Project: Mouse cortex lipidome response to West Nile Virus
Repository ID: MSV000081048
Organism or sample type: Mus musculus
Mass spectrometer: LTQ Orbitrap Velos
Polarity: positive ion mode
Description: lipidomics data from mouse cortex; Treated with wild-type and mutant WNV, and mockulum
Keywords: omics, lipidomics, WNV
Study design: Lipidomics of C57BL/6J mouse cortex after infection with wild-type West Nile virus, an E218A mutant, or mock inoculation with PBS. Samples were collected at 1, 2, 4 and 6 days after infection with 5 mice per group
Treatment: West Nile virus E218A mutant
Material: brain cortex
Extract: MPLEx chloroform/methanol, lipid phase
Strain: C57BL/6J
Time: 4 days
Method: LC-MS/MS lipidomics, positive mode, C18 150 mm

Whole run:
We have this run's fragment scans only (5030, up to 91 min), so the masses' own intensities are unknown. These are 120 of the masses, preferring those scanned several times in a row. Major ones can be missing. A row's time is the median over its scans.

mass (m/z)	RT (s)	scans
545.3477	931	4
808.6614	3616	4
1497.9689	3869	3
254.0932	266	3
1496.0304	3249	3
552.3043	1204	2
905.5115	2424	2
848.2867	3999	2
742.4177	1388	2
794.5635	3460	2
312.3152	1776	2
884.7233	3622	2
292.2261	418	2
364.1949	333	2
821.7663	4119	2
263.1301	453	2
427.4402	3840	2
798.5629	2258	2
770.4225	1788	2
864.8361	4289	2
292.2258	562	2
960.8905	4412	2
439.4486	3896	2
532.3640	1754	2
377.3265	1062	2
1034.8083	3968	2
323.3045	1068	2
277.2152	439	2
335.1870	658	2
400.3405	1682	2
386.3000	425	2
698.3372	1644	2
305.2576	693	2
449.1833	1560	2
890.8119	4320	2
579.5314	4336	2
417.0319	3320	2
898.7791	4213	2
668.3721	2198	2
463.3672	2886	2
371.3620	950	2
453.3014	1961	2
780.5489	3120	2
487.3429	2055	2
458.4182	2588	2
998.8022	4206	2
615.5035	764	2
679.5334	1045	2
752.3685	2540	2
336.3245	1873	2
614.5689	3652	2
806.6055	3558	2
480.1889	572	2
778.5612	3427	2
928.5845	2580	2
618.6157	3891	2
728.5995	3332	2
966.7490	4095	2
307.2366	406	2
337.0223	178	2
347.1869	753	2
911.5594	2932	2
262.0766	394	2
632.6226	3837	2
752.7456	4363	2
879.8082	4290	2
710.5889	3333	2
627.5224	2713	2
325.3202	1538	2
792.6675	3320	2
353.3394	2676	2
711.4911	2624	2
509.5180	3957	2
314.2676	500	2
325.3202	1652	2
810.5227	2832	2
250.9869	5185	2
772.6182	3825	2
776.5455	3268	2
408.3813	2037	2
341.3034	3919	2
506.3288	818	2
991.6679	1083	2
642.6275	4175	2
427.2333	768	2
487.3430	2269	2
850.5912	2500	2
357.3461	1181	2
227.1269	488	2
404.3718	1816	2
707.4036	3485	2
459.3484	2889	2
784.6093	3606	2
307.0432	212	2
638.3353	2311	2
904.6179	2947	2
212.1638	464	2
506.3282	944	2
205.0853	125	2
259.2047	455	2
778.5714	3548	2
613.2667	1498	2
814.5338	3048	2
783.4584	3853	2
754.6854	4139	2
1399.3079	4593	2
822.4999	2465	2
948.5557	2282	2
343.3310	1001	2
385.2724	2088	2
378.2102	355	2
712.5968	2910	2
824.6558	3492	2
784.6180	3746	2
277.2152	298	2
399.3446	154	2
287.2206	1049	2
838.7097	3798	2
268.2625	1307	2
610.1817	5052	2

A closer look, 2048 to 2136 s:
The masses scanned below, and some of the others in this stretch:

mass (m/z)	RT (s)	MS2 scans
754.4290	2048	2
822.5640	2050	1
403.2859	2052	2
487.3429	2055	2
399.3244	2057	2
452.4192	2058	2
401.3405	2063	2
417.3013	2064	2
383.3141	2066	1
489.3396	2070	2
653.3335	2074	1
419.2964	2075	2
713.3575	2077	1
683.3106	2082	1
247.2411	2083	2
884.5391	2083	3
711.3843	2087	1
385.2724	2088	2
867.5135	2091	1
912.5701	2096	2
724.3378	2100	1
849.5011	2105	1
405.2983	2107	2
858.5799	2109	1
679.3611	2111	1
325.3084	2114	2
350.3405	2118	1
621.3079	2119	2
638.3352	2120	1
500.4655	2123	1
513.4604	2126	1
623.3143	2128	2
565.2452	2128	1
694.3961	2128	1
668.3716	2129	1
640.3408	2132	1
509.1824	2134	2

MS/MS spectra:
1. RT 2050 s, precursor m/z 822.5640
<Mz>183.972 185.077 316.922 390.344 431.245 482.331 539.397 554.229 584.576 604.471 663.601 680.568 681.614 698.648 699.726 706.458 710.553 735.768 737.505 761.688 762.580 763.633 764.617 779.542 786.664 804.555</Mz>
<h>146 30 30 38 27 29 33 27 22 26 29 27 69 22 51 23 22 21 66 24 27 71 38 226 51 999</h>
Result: C46H81NO9P+; most likely C46H80NO9P as [M+H]+. No structure assigned. A better scan would help confirm this. (p = 0.79).
Peak assignments:
m/z 779.542 C44H78NO8P+•
m/z 804.555 C46H79NO8P+ loss of H2O

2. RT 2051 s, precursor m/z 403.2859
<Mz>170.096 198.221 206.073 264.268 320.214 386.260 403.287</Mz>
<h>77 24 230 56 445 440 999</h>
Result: Losses from the precursor: NH3 to 386.260. Tentative formulas, best first: C25H40ClN2+, score 0.51. The first would be C25H39ClN2 as [M+H]+. Assuming C25H40ClN2+: fragment formulas: 386.260 C25H37ClN+, 320.214 C20H31ClN+, 264.268 C18H34N+, 206.073 C12H13ClN+, 198.221 C13H28N+, 170.096 C12H12N+.

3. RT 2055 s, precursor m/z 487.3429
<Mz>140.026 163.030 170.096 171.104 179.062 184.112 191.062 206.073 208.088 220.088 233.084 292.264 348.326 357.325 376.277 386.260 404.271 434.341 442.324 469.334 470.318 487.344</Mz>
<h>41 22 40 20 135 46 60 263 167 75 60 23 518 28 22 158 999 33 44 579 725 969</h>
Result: Losses from the precursor: NH3 to 470.318, H2O to 469.334. Tentative formulas, best first: C30H48ClN2O+, score 0.53. The first would be C30H47ClN2O as [M+H]+. Assuming C30H48ClN2O+: assigned ions: 470.318 C30H45ClNO+, 469.334 C30H46ClN2+, 442.324 C29H45ClN+, 404.271 C25H39ClNO+, 386.260 C25H37ClN+, 348.326 C23H42NO+, 233.084 C13H14ClN2+, 220.088 C13H15ClN+, 208.088 C12H15ClN+, 206.073 C12H13ClN+, 191.062 C12H12Cl+, 184.112 C13H14N+, 179.062 C11H12Cl+, 170.096 C12H12N+, 140.026 C7H7ClN+.

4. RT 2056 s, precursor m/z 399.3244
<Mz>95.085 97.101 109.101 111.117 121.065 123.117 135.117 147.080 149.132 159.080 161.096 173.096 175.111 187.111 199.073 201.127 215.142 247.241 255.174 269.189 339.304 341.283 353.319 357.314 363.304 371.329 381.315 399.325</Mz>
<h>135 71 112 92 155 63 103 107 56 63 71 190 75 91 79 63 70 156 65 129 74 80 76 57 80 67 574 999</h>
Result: Best ion formula, uncertain: C27H43O2+. (p = 0.78).
Peak assignments:
m/z 95.085 C7H11+
m/z 97.101 C7H13+
m/z 109.101 C8H13+
m/z 111.117 C8H15+
m/z 121.065 C8H9O+
m/z 123.117 C9H15+
m/z 135.117 C10H15+
m/z 147.080 C10H11O+
m/z 149.132 C11H17+
m/z 159.080 C11H11O+
m/z 161.096 C11H13O+
m/z 173.096 C12H13O+
m/z 175.111 C12H15O+
m/z 187.111 C13H15O+
m/z 201.127 C14H17O+ loss of C13H26O
m/z 215.142 C15H19O+ loss of C12H24O
m/z 247.241 C18H31+ loss of C9H12O2
m/z 255.174 C18H23O+ loss of C9H20O
m/z 269.189 C19H25O+ loss of C8H18O
m/z 339.304 C25H39+ loss of C2H4O2
m/z 341.283 C24H37O+ loss of C3H6O
m/z 353.319 C26H41+ loss of CH2O2
m/z 357.314 C25H41O+ loss of C2H2O
m/z 363.304 C27H39+ loss of 2 H2O
m/z 371.329 C26H43O+ loss of CO
m/z 381.315 C27H41O+ loss of H2O
m/z 399.325 C27H43O2+ (precursor)

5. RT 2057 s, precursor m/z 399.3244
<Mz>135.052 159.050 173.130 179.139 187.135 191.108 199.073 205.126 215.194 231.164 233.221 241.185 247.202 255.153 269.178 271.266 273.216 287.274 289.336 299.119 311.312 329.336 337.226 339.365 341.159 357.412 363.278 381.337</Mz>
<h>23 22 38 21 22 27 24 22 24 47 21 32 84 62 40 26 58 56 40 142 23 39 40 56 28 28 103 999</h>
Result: Best ion formula, uncertain: C27H43O2+. A better scan would help confirm this. Much of the strong signal is not assigned to this ion.

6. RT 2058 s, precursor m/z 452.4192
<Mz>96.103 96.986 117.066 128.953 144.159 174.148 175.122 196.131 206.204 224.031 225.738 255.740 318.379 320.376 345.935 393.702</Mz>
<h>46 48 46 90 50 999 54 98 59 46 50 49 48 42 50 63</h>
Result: Tentative formulas, best first: C27H54N3O2+, score 0.11.

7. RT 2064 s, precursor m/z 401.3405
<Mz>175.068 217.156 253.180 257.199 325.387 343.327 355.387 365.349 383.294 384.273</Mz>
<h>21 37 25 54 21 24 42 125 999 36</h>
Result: The ion is C27H45O2+. A better scan would help confirm this. Much of the strong signal is not assigned to this ion.

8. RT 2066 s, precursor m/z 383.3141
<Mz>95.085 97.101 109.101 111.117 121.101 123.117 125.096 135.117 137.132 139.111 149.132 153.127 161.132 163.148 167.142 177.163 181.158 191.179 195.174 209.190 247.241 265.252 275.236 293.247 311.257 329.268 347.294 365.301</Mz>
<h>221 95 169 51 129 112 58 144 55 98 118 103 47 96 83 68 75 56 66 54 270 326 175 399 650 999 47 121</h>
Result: The ion is C23H43O4+. (p = 0.98).
Peak assignments:
m/z 95.085 C7H11+
m/z 97.101 C7H13+
m/z 109.101 C8H13+
m/z 111.117 C8H15+
m/z 121.101 C9H13+
m/z 123.117 C9H15+
m/z 125.096 C8H13O+
m/z 135.117 C10H15+
m/z 137.132 C10H17+
m/z 139.111 C9H15O+
m/z 149.132 C11H17+
m/z 153.127 C10H17O+
m/z 161.132 C12H17+
m/z 163.148 C12H19+
m/z 167.142 C11H19O+
m/z 177.163 C13H21+
m/z 181.158 C12H21O+
m/z 191.179 C14H23+ loss of C9H20O4
m/z 195.174 C13H23O+ loss of C10H20O3
m/z 209.190 C14H25O+ loss of C9H18O3
m/z 247.241 C18H31+ loss of C5H12O4
m/z 265.252 C18H33O+ loss of C5H10O3
m/z 293.247 C19H33O2+ loss of C4H10O2
m/z 311.257 C19H35O3+ loss of C4H8O
m/z 329.268 C19H37O4+ loss of C4H6
m/z 347.294 C23H39O2+ loss of 2 H2O

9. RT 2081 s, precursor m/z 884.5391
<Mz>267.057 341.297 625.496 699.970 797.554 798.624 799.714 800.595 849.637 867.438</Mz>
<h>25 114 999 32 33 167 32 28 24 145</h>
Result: Best ion formula, uncertain: C50H79NO10P+. A better scan would help confirm this. (p = 0.70)

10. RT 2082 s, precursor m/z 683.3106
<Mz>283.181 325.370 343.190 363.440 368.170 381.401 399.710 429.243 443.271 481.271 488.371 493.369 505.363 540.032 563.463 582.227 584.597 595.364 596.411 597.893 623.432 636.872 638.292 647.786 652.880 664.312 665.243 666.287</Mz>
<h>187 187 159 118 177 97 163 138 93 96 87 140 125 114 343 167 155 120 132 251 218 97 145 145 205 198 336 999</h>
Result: Losses from the precursor: NH3 to 666.287, CH3NO to 638.292.

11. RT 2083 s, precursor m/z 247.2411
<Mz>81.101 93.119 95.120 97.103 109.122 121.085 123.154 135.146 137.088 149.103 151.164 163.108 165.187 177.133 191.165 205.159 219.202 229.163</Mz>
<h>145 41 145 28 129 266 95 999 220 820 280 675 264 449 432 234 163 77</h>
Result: The ion is C18H31+. A better scan would help confirm this. Much of the strong signal is not assigned to this ion.

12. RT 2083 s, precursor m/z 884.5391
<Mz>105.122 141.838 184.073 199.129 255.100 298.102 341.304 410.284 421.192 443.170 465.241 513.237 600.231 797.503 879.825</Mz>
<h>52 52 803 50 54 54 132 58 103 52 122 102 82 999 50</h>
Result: Best ion formula, uncertain: C50H79NO10P+. A better scan would help confirm this. (p = 0.70).
Peak assignments:
m/z 184.073 C5H15NO4P+
m/z 255.100 C9H20O6P+
m/z 341.304 C21H41O3+
m/z 410.284 C30H36N+
m/z 421.192 C26H30O3P+
m/z 513.237 C29H38O6P+

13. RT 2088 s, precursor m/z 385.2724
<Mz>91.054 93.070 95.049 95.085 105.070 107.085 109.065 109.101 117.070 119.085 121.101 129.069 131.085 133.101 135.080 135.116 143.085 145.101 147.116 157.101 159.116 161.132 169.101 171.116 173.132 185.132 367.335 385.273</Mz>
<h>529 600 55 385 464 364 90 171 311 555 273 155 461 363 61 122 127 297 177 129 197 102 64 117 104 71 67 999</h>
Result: The ion is C25H37O3+. (p = 1.00).
Peak assignments:
m/z 91.054 C7H7+
m/z 93.070 C7H9+
m/z 95.049 C6H7O+
m/z 95.085 C7H11+
m/z 105.070 C8H9+
m/z 107.085 C8H11+
m/z 109.065 C7H9O+
m/z 109.101 C8H13+
m/z 117.070 C9H9+
m/z 119.085 C9H11+
m/z 121.101 C9H13+
m/z 129.069 C10H9+
m/z 131.085 C10H11+
m/z 133.101 C10H13+
m/z 135.080 C9H11O+
m/z 135.116 C10H15+
m/z 143.085 C11H11+
m/z 145.101 C11H13+
m/z 147.116 C11H15+
m/z 157.101 C12H13+
m/z 159.116 C12H15+
m/z 161.132 C12H17+
m/z 169.101 C13H13+
m/z 171.116 C13H15+
m/z 173.132 C13H17+
m/z 185.132 C14H17+
m/z 385.273 C25H37O3+ (precursor)

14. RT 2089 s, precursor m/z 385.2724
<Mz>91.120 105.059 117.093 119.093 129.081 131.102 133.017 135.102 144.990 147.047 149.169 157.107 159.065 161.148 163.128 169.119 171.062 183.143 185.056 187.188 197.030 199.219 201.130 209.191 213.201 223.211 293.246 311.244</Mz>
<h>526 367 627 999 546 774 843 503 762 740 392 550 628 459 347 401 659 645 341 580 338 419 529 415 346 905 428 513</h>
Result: The ion is C25H37O3+. A better scan would help confirm this. Much of the strong signal is not assigned to this ion.

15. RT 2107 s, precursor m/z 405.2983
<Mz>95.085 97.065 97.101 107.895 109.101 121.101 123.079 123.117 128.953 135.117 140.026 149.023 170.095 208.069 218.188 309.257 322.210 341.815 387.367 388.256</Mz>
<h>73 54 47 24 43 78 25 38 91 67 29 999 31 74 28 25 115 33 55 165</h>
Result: Best ion formula, uncertain: C25H41O4+. (p = 0.66).
Peak assignments:
m/z 95.085 C7H11+
m/z 97.065 C6H9O+
m/z 97.101 C7H13+
m/z 109.101 C8H13+
m/z 121.101 C9H13+
m/z 135.117 C10H15+
m/z 149.023 C8H5O3+

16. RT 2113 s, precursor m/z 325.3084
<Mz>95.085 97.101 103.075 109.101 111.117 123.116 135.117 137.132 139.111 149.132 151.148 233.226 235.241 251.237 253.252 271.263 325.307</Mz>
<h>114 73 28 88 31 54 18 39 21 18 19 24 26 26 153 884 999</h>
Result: Tentative formulas, best first: C21H41O2+, score 0.88. The first would be C21H40O2 as [M+H]+. Assuming C21H41O2+: assigned ions: 271.263 C17H35O2+, 253.252 C17H33O+, 137.132 C10H17+, 123.116 C9H15+, 109.101 C8H13+, 97.101 C7H13+, 95.085 C7H11+.

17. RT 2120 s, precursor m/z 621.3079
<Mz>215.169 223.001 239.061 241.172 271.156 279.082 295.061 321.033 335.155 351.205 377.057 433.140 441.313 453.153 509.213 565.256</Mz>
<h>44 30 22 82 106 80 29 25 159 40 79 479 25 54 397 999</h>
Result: The ion is C33H51O7P2+. A better scan would help confirm this.

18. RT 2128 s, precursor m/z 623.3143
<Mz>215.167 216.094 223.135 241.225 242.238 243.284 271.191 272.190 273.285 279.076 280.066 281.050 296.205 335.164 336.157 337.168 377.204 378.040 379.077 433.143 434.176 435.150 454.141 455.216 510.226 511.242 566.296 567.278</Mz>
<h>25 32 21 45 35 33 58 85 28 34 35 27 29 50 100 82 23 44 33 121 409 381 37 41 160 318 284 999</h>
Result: Tentative formulas, best first: C31H47N2O11+, score 0.10.

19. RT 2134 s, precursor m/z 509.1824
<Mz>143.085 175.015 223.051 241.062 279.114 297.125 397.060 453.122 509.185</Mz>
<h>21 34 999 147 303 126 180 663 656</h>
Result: Likely metal adduct ion. (p = 0.66)

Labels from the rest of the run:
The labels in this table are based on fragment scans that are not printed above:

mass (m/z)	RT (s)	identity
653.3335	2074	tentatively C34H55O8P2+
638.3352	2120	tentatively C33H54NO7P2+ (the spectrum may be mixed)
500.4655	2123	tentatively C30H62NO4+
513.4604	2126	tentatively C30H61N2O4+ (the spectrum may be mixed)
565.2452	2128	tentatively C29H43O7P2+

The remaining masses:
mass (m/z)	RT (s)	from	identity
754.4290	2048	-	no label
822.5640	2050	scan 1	probably C46H80NO9P [M+H]+
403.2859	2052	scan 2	no label
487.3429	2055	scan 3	no label
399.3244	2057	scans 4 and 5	tentatively C27H43O2+
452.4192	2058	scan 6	no label
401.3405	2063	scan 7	probably C27H45O2+ (the spectrum may be mixed)
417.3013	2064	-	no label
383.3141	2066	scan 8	C23H43O4+
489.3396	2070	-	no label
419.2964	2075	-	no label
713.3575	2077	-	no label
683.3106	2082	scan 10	no label
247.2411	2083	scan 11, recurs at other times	probably C18H31+ (the spectrum may be mixed) (perhaps background, or a peak's tail)
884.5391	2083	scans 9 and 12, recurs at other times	tentatively C50H79NO10P+ (perhaps background, or a peak's tail)
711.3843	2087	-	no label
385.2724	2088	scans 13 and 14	C25H37O3+
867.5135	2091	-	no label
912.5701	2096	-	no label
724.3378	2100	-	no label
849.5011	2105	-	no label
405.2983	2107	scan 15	tentatively C25H41O4+
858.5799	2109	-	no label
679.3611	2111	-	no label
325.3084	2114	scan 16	no label
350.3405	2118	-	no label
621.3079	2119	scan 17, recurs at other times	probably C33H51O7P2+ (perhaps background, or a peak's tail)
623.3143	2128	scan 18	no label
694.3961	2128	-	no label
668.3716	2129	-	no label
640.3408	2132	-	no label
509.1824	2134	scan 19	probably a metal adduct ion